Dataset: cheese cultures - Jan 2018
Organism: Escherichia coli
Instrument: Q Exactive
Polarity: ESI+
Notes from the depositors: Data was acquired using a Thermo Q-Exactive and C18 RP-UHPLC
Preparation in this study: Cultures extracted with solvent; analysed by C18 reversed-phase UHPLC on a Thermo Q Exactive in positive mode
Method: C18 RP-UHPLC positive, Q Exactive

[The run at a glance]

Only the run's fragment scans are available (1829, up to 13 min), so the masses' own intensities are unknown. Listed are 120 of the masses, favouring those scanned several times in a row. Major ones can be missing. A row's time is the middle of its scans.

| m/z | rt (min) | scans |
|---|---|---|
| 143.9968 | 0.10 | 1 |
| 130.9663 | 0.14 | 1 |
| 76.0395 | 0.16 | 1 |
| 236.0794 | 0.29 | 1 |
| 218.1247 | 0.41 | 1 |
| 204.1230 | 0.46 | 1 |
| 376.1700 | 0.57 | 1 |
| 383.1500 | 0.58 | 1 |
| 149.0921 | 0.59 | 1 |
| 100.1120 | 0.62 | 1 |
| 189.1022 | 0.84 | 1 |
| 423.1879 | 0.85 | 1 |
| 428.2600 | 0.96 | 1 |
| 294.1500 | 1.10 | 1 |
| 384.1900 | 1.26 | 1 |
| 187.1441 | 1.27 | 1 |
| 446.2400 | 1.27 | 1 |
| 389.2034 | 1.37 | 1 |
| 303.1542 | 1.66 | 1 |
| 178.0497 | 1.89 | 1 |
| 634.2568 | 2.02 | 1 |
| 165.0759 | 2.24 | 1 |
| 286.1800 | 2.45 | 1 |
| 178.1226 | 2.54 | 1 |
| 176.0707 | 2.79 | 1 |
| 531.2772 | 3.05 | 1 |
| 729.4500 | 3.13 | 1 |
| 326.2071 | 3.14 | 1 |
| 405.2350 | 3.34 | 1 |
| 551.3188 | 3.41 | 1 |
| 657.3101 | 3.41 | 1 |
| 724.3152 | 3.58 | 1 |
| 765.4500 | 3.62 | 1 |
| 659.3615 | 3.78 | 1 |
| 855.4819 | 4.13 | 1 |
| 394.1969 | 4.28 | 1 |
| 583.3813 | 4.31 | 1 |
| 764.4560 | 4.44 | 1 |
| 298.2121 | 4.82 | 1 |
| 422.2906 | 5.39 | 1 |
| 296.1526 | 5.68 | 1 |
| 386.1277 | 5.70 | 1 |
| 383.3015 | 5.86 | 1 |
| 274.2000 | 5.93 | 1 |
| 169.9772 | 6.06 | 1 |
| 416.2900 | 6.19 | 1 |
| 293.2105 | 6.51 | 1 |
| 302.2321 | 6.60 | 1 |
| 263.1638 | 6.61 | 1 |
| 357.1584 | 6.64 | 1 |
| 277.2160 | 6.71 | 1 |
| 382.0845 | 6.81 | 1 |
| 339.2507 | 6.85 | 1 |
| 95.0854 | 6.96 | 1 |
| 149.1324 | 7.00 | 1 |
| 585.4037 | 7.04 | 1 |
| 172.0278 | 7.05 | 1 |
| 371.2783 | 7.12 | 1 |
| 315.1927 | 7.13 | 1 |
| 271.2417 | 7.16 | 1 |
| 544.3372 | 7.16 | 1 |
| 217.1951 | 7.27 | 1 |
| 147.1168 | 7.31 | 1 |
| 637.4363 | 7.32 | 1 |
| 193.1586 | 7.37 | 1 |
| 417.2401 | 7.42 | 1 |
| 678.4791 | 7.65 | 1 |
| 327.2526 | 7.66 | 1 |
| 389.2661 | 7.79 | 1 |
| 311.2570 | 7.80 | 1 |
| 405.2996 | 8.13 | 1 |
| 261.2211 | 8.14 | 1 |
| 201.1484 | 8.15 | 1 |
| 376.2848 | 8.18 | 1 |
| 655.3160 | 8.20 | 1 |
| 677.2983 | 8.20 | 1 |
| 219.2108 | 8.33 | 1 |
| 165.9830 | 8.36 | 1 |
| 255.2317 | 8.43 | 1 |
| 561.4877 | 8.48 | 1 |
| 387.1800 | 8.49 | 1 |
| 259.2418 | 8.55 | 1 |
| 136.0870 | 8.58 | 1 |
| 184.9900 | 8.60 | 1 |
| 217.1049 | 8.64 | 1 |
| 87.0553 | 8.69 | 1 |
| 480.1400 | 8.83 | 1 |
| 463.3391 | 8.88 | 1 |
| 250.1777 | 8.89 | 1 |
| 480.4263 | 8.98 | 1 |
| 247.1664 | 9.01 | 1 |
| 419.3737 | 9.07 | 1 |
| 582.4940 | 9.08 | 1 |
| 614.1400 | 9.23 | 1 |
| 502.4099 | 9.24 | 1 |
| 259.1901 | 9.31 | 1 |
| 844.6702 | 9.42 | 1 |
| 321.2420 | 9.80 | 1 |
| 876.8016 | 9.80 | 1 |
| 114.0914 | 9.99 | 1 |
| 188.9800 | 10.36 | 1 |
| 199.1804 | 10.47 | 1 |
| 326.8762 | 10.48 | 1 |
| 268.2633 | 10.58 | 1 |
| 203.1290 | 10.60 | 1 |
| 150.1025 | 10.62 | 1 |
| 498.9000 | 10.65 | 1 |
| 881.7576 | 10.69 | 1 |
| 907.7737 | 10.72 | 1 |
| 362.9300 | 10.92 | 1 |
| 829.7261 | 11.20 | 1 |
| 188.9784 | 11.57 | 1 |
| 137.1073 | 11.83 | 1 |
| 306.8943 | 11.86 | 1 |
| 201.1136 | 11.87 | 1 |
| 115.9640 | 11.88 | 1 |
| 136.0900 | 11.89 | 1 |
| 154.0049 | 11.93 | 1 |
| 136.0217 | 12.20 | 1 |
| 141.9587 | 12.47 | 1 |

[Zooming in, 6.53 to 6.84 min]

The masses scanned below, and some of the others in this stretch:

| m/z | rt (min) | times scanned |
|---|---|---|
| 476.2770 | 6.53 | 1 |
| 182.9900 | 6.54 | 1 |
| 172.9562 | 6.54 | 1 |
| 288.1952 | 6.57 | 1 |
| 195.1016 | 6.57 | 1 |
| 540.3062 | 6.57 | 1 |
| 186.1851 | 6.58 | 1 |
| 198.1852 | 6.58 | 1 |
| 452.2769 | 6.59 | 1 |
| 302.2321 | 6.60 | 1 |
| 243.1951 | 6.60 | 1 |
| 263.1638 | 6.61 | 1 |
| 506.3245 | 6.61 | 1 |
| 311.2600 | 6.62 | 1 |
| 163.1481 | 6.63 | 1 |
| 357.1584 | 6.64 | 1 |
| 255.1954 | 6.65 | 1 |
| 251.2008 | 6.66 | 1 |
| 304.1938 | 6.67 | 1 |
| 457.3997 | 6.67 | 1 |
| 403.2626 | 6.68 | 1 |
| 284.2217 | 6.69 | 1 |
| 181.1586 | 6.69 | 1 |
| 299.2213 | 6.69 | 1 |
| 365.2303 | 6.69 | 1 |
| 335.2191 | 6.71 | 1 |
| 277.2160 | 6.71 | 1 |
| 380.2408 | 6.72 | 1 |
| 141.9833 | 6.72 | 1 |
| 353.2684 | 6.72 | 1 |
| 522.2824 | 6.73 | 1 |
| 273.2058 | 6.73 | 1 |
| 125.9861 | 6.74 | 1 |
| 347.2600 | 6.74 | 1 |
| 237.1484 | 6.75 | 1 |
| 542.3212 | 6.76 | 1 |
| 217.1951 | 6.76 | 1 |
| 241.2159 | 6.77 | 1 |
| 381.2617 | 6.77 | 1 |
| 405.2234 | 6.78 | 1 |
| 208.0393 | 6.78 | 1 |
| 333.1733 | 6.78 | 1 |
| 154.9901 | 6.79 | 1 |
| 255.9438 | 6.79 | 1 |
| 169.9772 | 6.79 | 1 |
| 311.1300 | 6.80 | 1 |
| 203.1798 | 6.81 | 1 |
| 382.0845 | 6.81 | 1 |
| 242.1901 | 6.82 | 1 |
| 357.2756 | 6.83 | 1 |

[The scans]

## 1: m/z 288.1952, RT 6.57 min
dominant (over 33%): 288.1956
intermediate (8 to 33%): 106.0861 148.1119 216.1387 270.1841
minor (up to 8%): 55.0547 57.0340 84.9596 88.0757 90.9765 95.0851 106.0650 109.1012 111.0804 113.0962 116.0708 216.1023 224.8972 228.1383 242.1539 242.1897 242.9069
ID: Ion formula C18H26NO2+; adduct and structure open. Confidence 0.99.
Peaks:
  m/z 55.0547 C4H7+
  m/z 57.0340 C3H5O+
  m/z 88.0757 C4H10NO+
  m/z 95.0851 C7H11+ (loss of C11H15NO2)
  m/z 106.0650 C7H8N+ (loss of C11H18O2)
  m/z 106.0861 C4H12NO2+ (loss of C14H14)
  m/z 109.1012 C8H13+ (loss of C10H13NO2)
  m/z 111.0804 C7H11O+ (loss of C11H15NO)
  m/z 113.0962 C7H13O+ (loss of C11H13NO)
  m/z 116.0708 C5H10NO2+ (loss of C13H16)
  m/z 148.1119 C10H14N+ (loss of C8H12O2)
  m/z 216.1023 C13H14NO2+ (loss of C5H12)
  m/z 216.1387 C14H18NO+ (loss of C4H8O)
  m/z 228.1383 C15H18NO+ (loss of C3H8O)
  m/z 242.1539 C16H20NO+ (loss of C2H6O)
  m/z 242.1897 C17H24N+ (loss of CH2O2)
  m/z 270.1841 C18H24NO+ (loss of H2O)
  m/z 288.1956 precursor

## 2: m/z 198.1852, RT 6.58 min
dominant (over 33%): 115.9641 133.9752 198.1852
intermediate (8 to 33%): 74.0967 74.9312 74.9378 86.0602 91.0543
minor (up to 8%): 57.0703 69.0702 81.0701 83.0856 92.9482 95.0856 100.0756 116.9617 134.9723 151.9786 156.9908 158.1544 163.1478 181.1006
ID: Ion formula C12H24NO+; adduct and structure open. A better scan would help confirm this. Much of the strong signal is not assigned to this ion.

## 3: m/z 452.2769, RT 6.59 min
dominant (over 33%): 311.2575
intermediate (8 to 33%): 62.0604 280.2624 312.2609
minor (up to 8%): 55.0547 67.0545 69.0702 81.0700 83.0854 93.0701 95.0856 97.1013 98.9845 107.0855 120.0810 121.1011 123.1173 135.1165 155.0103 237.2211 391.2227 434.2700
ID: [M+H]+ of LPE 16:1, C21H42NO7P (rule-based lipid annotation). The chain is known only by its carbons and double bonds.
Peaks:
  m/z 62.0604 C2H8NO+
  m/z 67.0545 C5H7+
  m/z 69.0702 C5H9+
  m/z 81.0700 C6H9+
  m/z 83.0854 C6H11+
  m/z 95.0856 C7H11+
  m/z 121.1011 C9H13+
  m/z 155.0103 C3H8O5P+
  m/z 280.2624 C18H34NO+ (loss of C3H9O6P)
  m/z 311.2575 C19H35O3+ (loss of C2H8NO4P)

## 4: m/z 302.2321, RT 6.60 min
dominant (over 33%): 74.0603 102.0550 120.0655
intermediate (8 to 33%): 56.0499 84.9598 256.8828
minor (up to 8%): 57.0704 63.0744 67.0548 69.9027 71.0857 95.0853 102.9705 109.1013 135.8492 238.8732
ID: Likely formula C16H31NO4 ([M+H]+, ion C16H32NO4+). Confidence 0.96. Class: Carboxylic acids and derivatives.
Peaks:
  m/z 56.0499 C3H6N+
  m/z 57.0704 C4H9+
  m/z 74.0603 C3H8NO+
  m/z 102.0550 C4H8NO2+
  m/z 109.1013 C8H13+ (loss of C8H19NO4)
  m/z 120.0655 C4H10NO3+ (loss of C12H22O)
Possible structures for C16H31NO4 [M+H]+ (probability):
  0.21 Thr-C12:0, CCCCCCCCCCCC(=O)NC(C(=O)O)C(C)O
  0.79 none of these

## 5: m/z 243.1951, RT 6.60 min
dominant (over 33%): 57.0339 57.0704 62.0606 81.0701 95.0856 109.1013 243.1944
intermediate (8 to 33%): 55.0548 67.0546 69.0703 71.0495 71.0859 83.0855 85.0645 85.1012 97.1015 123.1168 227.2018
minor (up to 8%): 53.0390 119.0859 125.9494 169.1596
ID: Tentatively the lipid MG 11:0 (C14H28O4, [M+H-H2O]+). Confidence 0.66.
Peaks:
  m/z 53.0390 C4H5+ (loss of C10H22O3)
  m/z 55.0548 C4H7+ (loss of C10H20O3)
  m/z 57.0339 C3H5O+ (loss of C11H22O2)
  m/z 57.0704 C4H9+ (loss of C10H18O3)
  m/z 67.0546 C5H7+ (loss of C9H20O3)
  m/z 69.0703 C5H9+ (loss of C9H18O3)
  m/z 71.0495 C4H7O+ (loss of C10H20O2)
  m/z 71.0859 C5H11+ (loss of C9H16O3)
  m/z 81.0701 C6H9+ (loss of C8H18O3)
  m/z 83.0855 C6H11+ (loss of C8H16O3)
  m/z 85.0645 C5H9O+ (loss of C9H18O2)
  m/z 85.1012 C6H13+ (loss of C8H14O3)
  m/z 95.0856 C7H11+ (loss of C7H16O3)
  m/z 97.1015 C7H13+ (loss of C7H14O3)
  m/z 109.1013 C8H13+ (loss of C6H14O3)
  m/z 119.0859 C9H11+
  m/z 123.1168 C9H15+ (loss of C5H12O3)
  m/z 169.1596 C11H21O+ (loss of C3H6O2)
  m/z 243.1944 precursor

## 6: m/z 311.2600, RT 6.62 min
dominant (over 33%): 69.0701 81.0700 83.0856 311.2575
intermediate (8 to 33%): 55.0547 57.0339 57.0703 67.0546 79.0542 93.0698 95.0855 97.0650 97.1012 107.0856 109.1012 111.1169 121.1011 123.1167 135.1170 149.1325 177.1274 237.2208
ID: Best ion formula, uncertain: C19H35O3+. Confidence 0.80.
Peaks:
  m/z 55.0547 C4H7+
  m/z 57.0339 C3H5O+
  m/z 57.0703 C4H9+
  m/z 67.0546 C5H7+
  m/z 69.0701 C5H9+
  m/z 79.0542 C6H7+
  m/z 81.0700 C6H9+
  m/z 83.0856 C6H11+
  m/z 93.0698 C7H9+
  m/z 95.0855 C7H11+
  m/z 97.0650 C6H9O+
  m/z 97.1012 C7H13+
  m/z 107.0856 C8H11+
  m/z 109.1012 C8H13+
  m/z 111.1169 C8H15+
  m/z 121.1011 C9H13+ (loss of C10H22O3)
  m/z 123.1167 C9H15+ (loss of C10H20O3)
  m/z 135.1170 C10H15+ (loss of C9H20O3)
  m/z 149.1325 C11H17+ (loss of C8H18O3)
  m/z 237.2208 C16H29O+ (loss of C3H6O2)
  m/z 311.2575 precursor

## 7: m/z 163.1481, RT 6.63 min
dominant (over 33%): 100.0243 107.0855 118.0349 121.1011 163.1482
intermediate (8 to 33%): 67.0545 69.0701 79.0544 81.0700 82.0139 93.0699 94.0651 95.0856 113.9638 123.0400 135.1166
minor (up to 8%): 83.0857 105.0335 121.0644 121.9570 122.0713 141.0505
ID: Ion formula C12H19+; adduct and structure open. Confidence 0.98.
Peaks:
  m/z 67.0545 C5H7+ (loss of C7H12)
  m/z 69.0701 C5H9+ (loss of C7H10)
  m/z 79.0544 C6H7+ (loss of C6H12)
  m/z 81.0700 C6H9+ (loss of C6H10)
  m/z 83.0857 C6H11+ (loss of C6H8)
  m/z 93.0699 C7H9+ (loss of C5H10)
  m/z 95.0856 C7H11+ (loss of C5H8)
  m/z 107.0855 C8H11+ (loss of C4H8)
  m/z 121.1011 C9H13+ (loss of C3H6)
  m/z 135.1166 C10H15+ (loss of C2H4)
  m/z 163.1482 precursor

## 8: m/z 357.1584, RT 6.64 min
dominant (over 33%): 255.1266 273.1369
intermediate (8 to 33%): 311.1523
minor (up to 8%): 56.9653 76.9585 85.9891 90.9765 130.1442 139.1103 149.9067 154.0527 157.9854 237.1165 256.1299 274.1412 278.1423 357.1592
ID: Losses from the precursor: CH2O2 to 311.1523. Formula candidates: C15H25N4O4S+ 0.27.

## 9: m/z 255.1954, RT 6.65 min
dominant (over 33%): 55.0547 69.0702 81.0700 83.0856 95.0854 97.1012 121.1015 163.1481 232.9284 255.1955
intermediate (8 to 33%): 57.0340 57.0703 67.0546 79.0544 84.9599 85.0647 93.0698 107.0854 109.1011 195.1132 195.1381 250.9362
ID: Tentatively 14-methoxy-14-oxotetradecanoic acid, COC(=O)CCCCCCCCCCCCC(=O)O or a related isomer (C15H28O4, [M+H-H2O]+). Confidence 0.51.
Peaks:
  m/z 55.0547 C4H7+
  m/z 57.0340 C3H5O+ (loss of C12H22O2)
  m/z 57.0703 C4H9+ (loss of C11H18O3)
  m/z 67.0546 C5H7+ (loss of C10H20O3)
  m/z 69.0702 C5H9+ (loss of C10H18O3)
  m/z 79.0544 C6H7+ (loss of C9H20O3)
  m/z 81.0700 C6H9+ (loss of C9H18O3)
  m/z 83.0856 C6H11+ (loss of C9H16O3)
  m/z 85.0647 C5H9O+ (loss of C10H18O2)
  m/z 93.0698 C7H9+ (loss of C8H18O3)
  m/z 95.0854 C7H11+ (loss of C8H16O3)
  m/z 97.1012 C7H13+ (loss of C8H14O3)
  m/z 107.0854 C8H11+ (loss of C7H16O3)
  m/z 109.1011 C8H13+ (loss of C7H14O3)
  m/z 121.1015 C9H13+ (loss of C6H14O3)
  m/z 163.1481 C12H19+ (loss of C3H8O3)
  m/z 195.1381 C12H19O2+ (loss of C3H8O)
  m/z 255.1955 precursor
Possible structures for C15H28O4 [M+H-H2O]+ (probability):
  0.37 14-methoxy-14-oxotetradecanoic acid, COC(=O)CCCCCCCCCCCCC(=O)O
  0.63 none of these

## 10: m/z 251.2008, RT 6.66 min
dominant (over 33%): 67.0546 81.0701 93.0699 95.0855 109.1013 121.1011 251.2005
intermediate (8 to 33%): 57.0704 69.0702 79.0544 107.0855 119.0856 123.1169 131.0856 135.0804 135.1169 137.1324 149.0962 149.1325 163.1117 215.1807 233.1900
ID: Ion formula C16H27O2+; adduct and structure open. Confidence 1.00.
Peaks:
  m/z 57.0704 C4H9+ (loss of C12H18O2)
  m/z 67.0546 C5H7+ (loss of C11H20O2)
  m/z 69.0702 C5H9+ (loss of C11H18O2)
  m/z 79.0544 C6H7+ (loss of C10H20O2)
  m/z 81.0701 C6H9+ (loss of C10H18O2)
  m/z 93.0699 C7H9+ (loss of C9H18O2)
  m/z 95.0855 C7H11+ (loss of C9H16O2)
  m/z 107.0855 C8H11+ (loss of C8H16O2)
  m/z 109.1013 C8H13+ (loss of C8H14O2)
  m/z 119.0856 C9H11+ (loss of C7H16O2)
  m/z 121.1011 C9H13+ (loss of C7H14O2)
  m/z 123.1169 C9H15+ (loss of C7H12O2)
  m/z 131.0856 C10H11+
  m/z 135.0804 C9H11O+ (loss of C7H16O)
  m/z 135.1169 C10H15+ (loss of C6H12O2)
  m/z 137.1324 C10H17+ (loss of C6H10O2)
  m/z 149.0962 C10H13O+ (loss of C6H14O)
  m/z 149.1325 C11H17+ (loss of C5H10O2)
  m/z 163.1117 C11H15O+ (loss of C5H12O)
  m/z 233.1900 C16H25O+ (loss of H2O)
  m/z 251.2005 precursor

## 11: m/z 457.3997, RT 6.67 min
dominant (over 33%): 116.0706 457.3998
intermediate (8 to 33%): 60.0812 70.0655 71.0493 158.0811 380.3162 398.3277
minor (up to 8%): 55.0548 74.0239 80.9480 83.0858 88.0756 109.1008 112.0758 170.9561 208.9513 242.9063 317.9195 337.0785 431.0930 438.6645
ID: Losses from the precursor: C3H9N to 398.3277. Formula candidates: C26H53N2O4+ 0.59. Top candidate: [M+H]+ of C26H52N2O4. Under C26H53N2O4+: assigned product ions: 398.3277 C23H44NO4+, 380.3162 C23H42NO3+, 158.0811 C7H12NO3+, 116.0706 C5H10NO2+, 112.0758 C6H10NO+, 88.0756 C4H10NO+, 83.0858 C6H11+, 74.0239 C2H4NO2+, 71.0493 C4H7O+, 70.0655 C4H8N+, 60.0812 C3H10N+.

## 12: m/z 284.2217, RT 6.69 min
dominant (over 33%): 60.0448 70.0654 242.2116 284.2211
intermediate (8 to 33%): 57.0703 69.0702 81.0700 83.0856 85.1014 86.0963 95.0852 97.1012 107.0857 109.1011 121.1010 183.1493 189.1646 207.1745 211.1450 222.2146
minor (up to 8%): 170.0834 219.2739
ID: Best ion formula, uncertain: C16H30NO3+. Another ion of the same compound would help confirm this. Confidence 0.77.
Peaks:
  m/z 57.0703 C4H9+
  m/z 69.0702 C5H9+
  m/z 81.0700 C6H9+
  m/z 83.0856 C6H11+
  m/z 85.1014 C6H13+ (loss of C10H17NO3)
  m/z 95.0852 C7H11+ (loss of C9H19NO3)
  m/z 97.1012 C7H13+ (loss of C9H17NO3)
  m/z 107.0857 C8H11+ (loss of C8H19NO3)
  m/z 109.1011 C8H13+ (loss of C8H17NO3)
  m/z 121.1010 C9H13+ (loss of C7H17NO3)
  m/z 189.1646 C14H21+
  m/z 207.1745 C14H23O+ (loss of C2H7NO2)
  m/z 242.2116 C14H28NO2+ (loss of C2H2O)
  m/z 284.2211 precursor

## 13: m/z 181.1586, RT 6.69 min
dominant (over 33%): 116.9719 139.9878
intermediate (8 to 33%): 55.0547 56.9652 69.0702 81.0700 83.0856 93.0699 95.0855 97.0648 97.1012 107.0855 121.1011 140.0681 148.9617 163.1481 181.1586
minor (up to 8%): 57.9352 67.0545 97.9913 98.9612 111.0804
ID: Ion formula C12H21O+; adduct and structure open. Much of the strong signal is not assigned to this ion.

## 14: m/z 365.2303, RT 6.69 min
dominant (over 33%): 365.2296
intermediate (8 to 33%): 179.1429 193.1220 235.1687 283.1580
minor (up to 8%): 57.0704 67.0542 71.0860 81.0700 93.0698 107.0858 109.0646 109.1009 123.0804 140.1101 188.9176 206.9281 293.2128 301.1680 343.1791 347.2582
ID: By mass alone: 123.0804 C8H11O+, 109.1009 C8H13+, 109.0646 C7H9O+, 107.0858 C8H11+, 93.0698 C7H9+, 81.0700 C6H9+, 71.0860 C5H11+, 67.0542 C5H7+, 57.0704 C4H9+.

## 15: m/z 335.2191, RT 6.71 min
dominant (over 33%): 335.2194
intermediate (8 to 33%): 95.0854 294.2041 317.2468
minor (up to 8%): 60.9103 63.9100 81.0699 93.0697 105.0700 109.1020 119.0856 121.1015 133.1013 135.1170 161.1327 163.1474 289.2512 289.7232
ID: Best ion formula, uncertain: C18H32NaO4+. A better scan would help confirm this.

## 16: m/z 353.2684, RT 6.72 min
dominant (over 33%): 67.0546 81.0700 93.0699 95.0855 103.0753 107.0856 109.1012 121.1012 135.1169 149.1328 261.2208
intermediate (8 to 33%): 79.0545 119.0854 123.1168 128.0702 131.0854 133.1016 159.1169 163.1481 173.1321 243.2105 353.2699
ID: [M+H]+ of MG 18:3, C21H36O4. Confidence 0.93.
Peaks:
  m/z 67.0546 C5H7+
  m/z 79.0545 C6H7+
  m/z 81.0700 C6H9+
  m/z 93.0699 C7H9+
  m/z 95.0855 C7H11+
  m/z 103.0753 C5H11O2+
  m/z 107.0856 C8H11+
  m/z 109.1012 C8H13+
  m/z 119.0854 C9H11+
  m/z 121.1012 C9H13+
  m/z 123.1168 C9H15+
  m/z 131.0854 C10H11+
  m/z 133.1016 C10H13+
  m/z 135.1169 C10H15+
  m/z 149.1328 C11H17+
  m/z 159.1169 C12H15+
  m/z 163.1481 C12H19+ (loss of C9H18O4)
  m/z 173.1321 C13H17+
  m/z 243.2105 C18H27+
  m/z 261.2208 C18H29O+ (loss of C3H8O3)
  m/z 353.2699 precursor

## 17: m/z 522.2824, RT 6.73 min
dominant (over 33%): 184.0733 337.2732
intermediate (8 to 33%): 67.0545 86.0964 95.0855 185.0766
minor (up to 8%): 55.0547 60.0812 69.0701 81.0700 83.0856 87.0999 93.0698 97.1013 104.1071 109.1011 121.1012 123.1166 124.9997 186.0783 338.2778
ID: Tentatively the lipid LPS 18:2 (C24H44NO9P, [M+H]+). Confidence 0.52.
Peaks:
  m/z 67.0545 C5H7+
  m/z 69.0701 C5H9+
  m/z 81.0700 C6H9+
  m/z 86.0964 C5H12N+
  m/z 95.0855 C7H11+
  m/z 124.9997 C2H6O4P+
  m/z 184.0733 C5H15NO4P+
  m/z 337.2732 C21H37O3+ (loss of C3H8NO6P)

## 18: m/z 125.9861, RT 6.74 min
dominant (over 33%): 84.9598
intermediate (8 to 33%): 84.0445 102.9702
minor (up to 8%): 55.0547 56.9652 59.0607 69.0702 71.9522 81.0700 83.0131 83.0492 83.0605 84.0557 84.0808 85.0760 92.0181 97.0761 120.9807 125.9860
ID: Likely calcium adduct ion: CaC3H4NO2+. Confidence 0.65.

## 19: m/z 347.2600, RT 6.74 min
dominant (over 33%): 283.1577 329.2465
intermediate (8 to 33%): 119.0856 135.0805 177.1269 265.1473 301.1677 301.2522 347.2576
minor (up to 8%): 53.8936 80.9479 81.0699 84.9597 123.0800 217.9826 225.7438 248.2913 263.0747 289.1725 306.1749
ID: By mass alone: 135.0805 C9H11O+, 119.0856 C9H11+, 81.0699 C6H9+.

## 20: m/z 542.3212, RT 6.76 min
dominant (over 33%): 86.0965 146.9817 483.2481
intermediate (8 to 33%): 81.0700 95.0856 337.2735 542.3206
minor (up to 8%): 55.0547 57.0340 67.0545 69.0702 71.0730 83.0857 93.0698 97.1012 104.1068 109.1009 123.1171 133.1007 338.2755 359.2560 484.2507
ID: Probably LPC 18:2, C26H50NO7P, as [M+Na]+. Confidence 0.84.
Peaks:
  m/z 67.0545 C5H7+
  m/z 69.0702 C5H9+
  m/z 81.0700 C6H9+
  m/z 83.0857 C6H11+
  m/z 86.0965 C5H12N+
  m/z 95.0856 C7H11+
  m/z 104.1068 C5H14NO+
  m/z 109.1009 C8H13+
  m/z 146.9817 C2H5NaO4P+
  m/z 337.2735 C21H37O3+
  m/z 359.2560 C21H36NaO3+ (loss of C5H14NO4P)
  m/z 483.2481 C23H41NaO7P+ (loss of C3H9N)
  m/z 542.3206 precursor

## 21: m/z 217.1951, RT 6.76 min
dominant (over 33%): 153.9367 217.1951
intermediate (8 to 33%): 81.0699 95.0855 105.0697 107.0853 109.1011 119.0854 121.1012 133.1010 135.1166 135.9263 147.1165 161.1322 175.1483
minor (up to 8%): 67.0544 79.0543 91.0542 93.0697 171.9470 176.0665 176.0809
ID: Ion formula C16H25+; adduct and structure open. Confidence 1.00.
Peaks:
  m/z 67.0544 C5H7+ (loss of C11H18)
  m/z 79.0543 C6H7+ (loss of C10H18)
  m/z 81.0699 C6H9+ (loss of C10H16)
  m/z 91.0542 C7H7+ (loss of C9H18)
  m/z 93.0697 C7H9+ (loss of C9H16)
  m/z 95.0855 C7H11+ (loss of C9H14)
  m/z 105.0697 C8H9+ (loss of C8H16)
  m/z 107.0853 C8H11+ (loss of C8H14)
  m/z 109.1011 C8H13+ (loss of C8H12)
  m/z 119.0854 C9H11+ (loss of C7H14)
  m/z 121.1012 C9H13+ (loss of C7H12)
  m/z 133.1010 C10H13+ (loss of C6H12)
  m/z 135.1166 C10H15+ (loss of C6H10)
  m/z 147.1165 C11H15+ (loss of C5H10)
  m/z 161.1322 C12H17+ (loss of C4H8)
  m/z 175.1483 C13H19+ (loss of C3H6)
  m/z 217.1951 precursor

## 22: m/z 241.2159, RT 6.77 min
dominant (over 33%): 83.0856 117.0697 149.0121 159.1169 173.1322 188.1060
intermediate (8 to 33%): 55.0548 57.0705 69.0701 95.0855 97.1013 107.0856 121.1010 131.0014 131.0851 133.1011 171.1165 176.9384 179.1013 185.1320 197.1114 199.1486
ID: Likely formula C15H28O2 ([M+H]+, ion C15H29O2+). Much of the strong signal is not assigned to this ion.

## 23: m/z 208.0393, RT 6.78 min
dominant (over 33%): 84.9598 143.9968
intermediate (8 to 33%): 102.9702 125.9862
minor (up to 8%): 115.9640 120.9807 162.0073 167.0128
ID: Likely calcium adduct ion: CaC7H10N3O2+. Confidence 0.80.

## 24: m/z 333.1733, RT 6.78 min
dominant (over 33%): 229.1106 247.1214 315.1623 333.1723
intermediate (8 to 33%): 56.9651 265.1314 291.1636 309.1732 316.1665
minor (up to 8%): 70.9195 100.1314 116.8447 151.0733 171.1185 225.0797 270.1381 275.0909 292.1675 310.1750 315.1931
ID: Likely calcium adduct ion: CaC18H29O3+. Confidence 0.54.

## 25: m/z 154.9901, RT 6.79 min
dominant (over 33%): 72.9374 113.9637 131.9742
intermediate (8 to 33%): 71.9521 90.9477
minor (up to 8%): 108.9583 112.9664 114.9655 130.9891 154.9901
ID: Likely inorganic or metal-containing ion. Confidence 0.80.

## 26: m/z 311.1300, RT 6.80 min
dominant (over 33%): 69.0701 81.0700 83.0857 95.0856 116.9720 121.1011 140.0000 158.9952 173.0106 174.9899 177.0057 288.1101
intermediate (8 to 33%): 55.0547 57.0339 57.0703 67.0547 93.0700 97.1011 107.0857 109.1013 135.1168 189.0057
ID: By mass alone: 135.1168 C10H15+, 121.1011 C9H13+, 109.1013 C8H13+, 107.0857 C8H11+, 97.1011 C7H13+, 95.0856 C7H11+, 93.0700 C7H9+, 83.0857 C6H11+, 81.0700 C6H9+, 69.0701 C5H9+, 67.0547 C5H7+, 57.0703 C4H9+, 57.0339 C3H5O+, 55.0547 C4H7+.

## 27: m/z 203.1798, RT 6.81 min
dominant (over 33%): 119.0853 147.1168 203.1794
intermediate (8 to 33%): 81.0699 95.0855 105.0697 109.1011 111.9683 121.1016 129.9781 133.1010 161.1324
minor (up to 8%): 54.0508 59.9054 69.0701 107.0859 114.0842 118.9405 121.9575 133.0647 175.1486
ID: Ion formula C15H23+; adduct and structure open. Confidence 1.00.
Peaks:
  m/z 69.0701 C5H9+ (loss of C10H14)
  m/z 81.0699 C6H9+ (loss of C9H14)
  m/z 95.0855 C7H11+ (loss of C8H12)
  m/z 105.0697 C8H9+ (loss of C7H14)
  m/z 107.0859 C8H11+ (loss of C7H12)
  m/z 109.1011 C8H13+ (loss of C7H10)
  m/z 119.0853 C9H11+ (loss of C6H12)
  m/z 121.1016 C9H13+ (loss of C6H10)
  m/z 133.1010 C10H13+ (loss of C5H10)
  m/z 147.1168 C11H15+ (loss of C4H8)
  m/z 161.1324 C12H17+ (loss of C3H6)
  m/z 175.1486 C13H19+ (loss of C2H4)
  m/z 203.1794 precursor

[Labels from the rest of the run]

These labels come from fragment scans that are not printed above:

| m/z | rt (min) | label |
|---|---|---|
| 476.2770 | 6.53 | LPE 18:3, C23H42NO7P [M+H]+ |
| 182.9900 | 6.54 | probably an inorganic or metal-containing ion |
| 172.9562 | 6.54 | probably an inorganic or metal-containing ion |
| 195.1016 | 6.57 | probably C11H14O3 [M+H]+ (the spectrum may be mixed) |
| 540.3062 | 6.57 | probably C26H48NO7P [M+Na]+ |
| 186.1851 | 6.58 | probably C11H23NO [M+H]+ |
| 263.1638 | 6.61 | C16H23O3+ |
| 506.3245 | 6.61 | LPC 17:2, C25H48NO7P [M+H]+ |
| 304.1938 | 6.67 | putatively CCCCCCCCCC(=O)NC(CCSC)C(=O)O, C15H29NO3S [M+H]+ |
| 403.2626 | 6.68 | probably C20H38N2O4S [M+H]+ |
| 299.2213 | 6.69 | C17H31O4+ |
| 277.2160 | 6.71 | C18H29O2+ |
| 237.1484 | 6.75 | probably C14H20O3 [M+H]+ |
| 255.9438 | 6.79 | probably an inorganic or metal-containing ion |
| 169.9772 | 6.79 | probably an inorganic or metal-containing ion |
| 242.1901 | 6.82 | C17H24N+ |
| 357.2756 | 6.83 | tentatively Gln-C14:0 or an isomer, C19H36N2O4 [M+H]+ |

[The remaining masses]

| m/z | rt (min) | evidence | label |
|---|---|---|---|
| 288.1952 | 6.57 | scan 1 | C18H26NO2+ |
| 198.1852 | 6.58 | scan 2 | probably C12H24NO+ (the spectrum may be mixed) |
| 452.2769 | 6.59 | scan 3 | LPE 16:1, C21H42NO7P [M+H]+ |
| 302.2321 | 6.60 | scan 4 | probably C16H31NO4 [M+H]+ |
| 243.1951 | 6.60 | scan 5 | tentatively MG 11:0, C14H28O4 [M+H-H2O]+ |
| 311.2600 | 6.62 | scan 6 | tentatively C19H35O3+ |
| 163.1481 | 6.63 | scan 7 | C12H19+ |
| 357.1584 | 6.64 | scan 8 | unassigned |
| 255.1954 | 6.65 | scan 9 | tentatively 14-methoxy-14-oxotetradecanoic acid or an isomer, C15H28O4 [M+H-H2O]+ |
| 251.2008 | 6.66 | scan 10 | C16H27O2+ |
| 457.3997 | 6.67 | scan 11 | unassigned |
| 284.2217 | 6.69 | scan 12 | tentatively C16H30NO3+ |
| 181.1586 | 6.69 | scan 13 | probably C12H21O+ (the spectrum may be mixed) |
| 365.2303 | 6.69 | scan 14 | unassigned |
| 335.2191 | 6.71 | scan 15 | tentatively C18H32NaO4+ |
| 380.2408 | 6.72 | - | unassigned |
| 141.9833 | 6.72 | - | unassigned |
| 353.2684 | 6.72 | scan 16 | MG 18:3, C21H36O4 [M+H]+ |
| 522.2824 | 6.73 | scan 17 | tentatively LPS 18:2, C24H44NO9P [M+H]+ |
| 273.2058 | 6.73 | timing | probably [M+H]+ of the molecule that gives 255.1954 (tentatively 14-methoxy-14-oxotetradecanoic acid or an isomer) |
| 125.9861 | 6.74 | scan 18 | probably a calcium adduct ion |
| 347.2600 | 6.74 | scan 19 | unassigned |
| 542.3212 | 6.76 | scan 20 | likely LPC 18:2, C26H50NO7P [M+Na]+ |
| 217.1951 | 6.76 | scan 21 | C16H25+ |
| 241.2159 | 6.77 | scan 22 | probably C15H28O2 [M+H]+ (the spectrum may be mixed) |
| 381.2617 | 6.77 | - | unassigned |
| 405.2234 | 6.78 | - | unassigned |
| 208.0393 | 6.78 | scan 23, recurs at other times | probably a calcium adduct ion (perhaps background, or a peak's tail) |
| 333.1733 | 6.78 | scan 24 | probably a calcium adduct ion |
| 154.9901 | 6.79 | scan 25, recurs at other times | probably an inorganic or metal-containing ion (perhaps background, or a peak's tail) |
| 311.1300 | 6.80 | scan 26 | unassigned |
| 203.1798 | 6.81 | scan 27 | C15H23+ |
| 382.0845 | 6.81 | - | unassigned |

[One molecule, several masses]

- At 6.65 min, 2 masses probably come from one molecule, tentatively 14-methoxy-14-oxotetradecanoic acid or an isomer (C15H28O4): 255.1954 [M+H-H2O]+ and 273.2058 [M+H]+.